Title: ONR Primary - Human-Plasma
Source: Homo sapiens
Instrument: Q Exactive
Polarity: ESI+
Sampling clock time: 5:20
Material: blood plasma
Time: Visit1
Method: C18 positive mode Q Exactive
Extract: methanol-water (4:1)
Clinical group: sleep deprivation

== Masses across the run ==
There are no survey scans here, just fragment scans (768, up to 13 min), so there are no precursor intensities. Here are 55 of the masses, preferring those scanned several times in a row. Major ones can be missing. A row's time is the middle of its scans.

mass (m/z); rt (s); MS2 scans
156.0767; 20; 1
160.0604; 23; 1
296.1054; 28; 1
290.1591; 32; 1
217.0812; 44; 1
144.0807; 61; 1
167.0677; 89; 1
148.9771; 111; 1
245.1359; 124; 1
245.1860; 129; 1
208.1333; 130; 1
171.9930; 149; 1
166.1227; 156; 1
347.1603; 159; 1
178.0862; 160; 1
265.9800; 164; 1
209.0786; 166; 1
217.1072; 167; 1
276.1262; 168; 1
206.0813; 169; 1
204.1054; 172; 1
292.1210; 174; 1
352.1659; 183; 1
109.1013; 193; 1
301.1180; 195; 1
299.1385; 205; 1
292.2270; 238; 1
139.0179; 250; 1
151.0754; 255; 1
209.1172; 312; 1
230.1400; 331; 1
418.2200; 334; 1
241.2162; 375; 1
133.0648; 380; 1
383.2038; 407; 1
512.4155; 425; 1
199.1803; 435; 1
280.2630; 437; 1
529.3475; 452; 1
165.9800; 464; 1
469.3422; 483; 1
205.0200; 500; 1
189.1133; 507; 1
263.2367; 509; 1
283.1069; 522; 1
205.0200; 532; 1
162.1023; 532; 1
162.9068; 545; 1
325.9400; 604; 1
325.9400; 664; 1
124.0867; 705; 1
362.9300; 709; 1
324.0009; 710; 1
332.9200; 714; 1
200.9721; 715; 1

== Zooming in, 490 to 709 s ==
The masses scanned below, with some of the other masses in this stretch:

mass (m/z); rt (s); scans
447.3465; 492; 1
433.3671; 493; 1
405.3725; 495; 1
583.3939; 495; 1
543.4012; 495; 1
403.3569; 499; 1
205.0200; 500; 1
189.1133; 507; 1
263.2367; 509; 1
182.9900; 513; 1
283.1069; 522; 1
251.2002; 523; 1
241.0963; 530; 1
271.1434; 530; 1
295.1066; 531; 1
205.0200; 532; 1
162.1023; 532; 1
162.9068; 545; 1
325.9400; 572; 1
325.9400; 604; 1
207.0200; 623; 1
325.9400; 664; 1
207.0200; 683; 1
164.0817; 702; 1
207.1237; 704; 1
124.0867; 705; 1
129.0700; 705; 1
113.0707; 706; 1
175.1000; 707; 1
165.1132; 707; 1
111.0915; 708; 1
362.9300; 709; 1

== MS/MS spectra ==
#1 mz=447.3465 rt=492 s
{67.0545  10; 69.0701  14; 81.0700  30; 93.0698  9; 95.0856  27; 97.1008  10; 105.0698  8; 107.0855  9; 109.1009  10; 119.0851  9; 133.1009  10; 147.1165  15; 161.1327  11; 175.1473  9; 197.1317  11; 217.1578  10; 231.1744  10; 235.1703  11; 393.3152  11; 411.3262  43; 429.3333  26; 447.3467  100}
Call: The ion is C28H47O4+.

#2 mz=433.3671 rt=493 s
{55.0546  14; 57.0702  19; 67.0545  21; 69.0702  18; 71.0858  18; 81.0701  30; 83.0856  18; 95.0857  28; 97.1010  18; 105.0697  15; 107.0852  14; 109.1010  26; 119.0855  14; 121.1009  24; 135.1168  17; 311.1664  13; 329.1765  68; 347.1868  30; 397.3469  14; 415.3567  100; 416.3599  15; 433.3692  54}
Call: The ion is C28H49O3+. This ion alone may not settle the call.

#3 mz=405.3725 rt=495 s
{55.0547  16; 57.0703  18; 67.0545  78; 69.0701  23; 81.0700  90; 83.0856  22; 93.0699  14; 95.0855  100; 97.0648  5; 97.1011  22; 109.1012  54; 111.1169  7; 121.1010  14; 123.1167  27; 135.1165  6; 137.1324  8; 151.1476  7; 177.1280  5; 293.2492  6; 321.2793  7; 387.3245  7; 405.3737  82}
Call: The ion is C27H49O2+. Likely class: Fatty Acyls.

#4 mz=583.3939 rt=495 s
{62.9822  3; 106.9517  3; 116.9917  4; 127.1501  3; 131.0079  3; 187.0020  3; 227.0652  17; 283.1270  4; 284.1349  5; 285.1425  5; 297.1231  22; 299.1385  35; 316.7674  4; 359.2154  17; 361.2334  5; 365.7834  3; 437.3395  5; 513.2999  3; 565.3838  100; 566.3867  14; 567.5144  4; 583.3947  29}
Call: Mass differences fit H2O to 565.3838.

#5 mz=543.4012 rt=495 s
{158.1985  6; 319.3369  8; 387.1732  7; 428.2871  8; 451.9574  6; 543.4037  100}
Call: Ion formula probably C32H56NaO5+. This ion alone may not settle the call.

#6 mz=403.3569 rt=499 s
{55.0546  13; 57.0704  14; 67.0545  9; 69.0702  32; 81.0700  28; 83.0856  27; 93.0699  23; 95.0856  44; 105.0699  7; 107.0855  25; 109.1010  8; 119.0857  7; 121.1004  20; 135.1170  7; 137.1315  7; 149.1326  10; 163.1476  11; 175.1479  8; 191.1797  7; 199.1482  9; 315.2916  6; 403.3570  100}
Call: The ion is C27H47O2+.

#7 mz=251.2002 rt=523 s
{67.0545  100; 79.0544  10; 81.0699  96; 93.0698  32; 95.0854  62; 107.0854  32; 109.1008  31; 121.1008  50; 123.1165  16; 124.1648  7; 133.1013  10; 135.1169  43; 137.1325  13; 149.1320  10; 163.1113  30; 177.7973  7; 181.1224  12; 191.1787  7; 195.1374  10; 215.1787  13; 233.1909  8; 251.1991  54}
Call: The ion is C16H27O2+.

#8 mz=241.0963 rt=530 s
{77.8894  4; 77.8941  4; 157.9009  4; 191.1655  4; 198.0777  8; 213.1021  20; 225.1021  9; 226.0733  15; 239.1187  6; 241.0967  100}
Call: Mass differences fit CO to 213.1021. Ion formula probably C14H13N2O2+.

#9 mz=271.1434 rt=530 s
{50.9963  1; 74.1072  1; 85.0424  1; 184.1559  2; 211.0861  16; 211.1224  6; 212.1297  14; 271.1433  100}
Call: Mass differences fit C2H4O2 to 211.1224. Ion formula probably C16H19N2O2+. This scan alone may not settle the call.

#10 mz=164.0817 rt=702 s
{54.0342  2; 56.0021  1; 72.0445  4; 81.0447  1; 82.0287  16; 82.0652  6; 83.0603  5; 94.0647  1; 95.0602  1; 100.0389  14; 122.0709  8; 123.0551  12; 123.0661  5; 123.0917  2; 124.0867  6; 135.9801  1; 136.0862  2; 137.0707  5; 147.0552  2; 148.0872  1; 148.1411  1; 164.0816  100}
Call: The ion is C8H10N3O+.

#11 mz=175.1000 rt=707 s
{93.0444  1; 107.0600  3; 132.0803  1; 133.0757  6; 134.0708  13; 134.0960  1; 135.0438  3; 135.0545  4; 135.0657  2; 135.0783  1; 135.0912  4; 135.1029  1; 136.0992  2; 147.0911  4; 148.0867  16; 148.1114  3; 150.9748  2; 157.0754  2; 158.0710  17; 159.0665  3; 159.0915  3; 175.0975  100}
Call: The ion is C9H11N4+.

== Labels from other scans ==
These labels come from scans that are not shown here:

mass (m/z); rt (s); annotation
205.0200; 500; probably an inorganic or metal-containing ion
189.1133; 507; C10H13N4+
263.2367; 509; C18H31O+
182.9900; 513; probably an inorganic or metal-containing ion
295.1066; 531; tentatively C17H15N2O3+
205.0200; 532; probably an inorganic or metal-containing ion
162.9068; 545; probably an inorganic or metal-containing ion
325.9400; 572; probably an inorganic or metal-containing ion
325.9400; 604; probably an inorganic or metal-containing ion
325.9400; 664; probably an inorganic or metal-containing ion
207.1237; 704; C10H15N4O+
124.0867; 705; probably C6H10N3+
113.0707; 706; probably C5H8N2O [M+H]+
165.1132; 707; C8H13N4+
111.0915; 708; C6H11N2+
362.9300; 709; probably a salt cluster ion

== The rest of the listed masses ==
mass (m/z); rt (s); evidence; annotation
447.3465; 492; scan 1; C28H47O4+
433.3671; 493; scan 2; probably C28H49O3+
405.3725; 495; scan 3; C27H49O2+
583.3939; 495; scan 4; unknown
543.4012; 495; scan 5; tentatively C32H56NaO5+
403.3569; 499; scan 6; C27H47O2+
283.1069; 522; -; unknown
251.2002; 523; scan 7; C16H27O2+
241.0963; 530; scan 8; tentatively C14H13N2O2+
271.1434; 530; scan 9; tentatively C16H19N2O2+
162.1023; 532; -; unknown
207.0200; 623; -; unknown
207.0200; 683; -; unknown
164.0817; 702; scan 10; C8H10N3O+
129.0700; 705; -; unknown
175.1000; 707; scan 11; C9H11N4+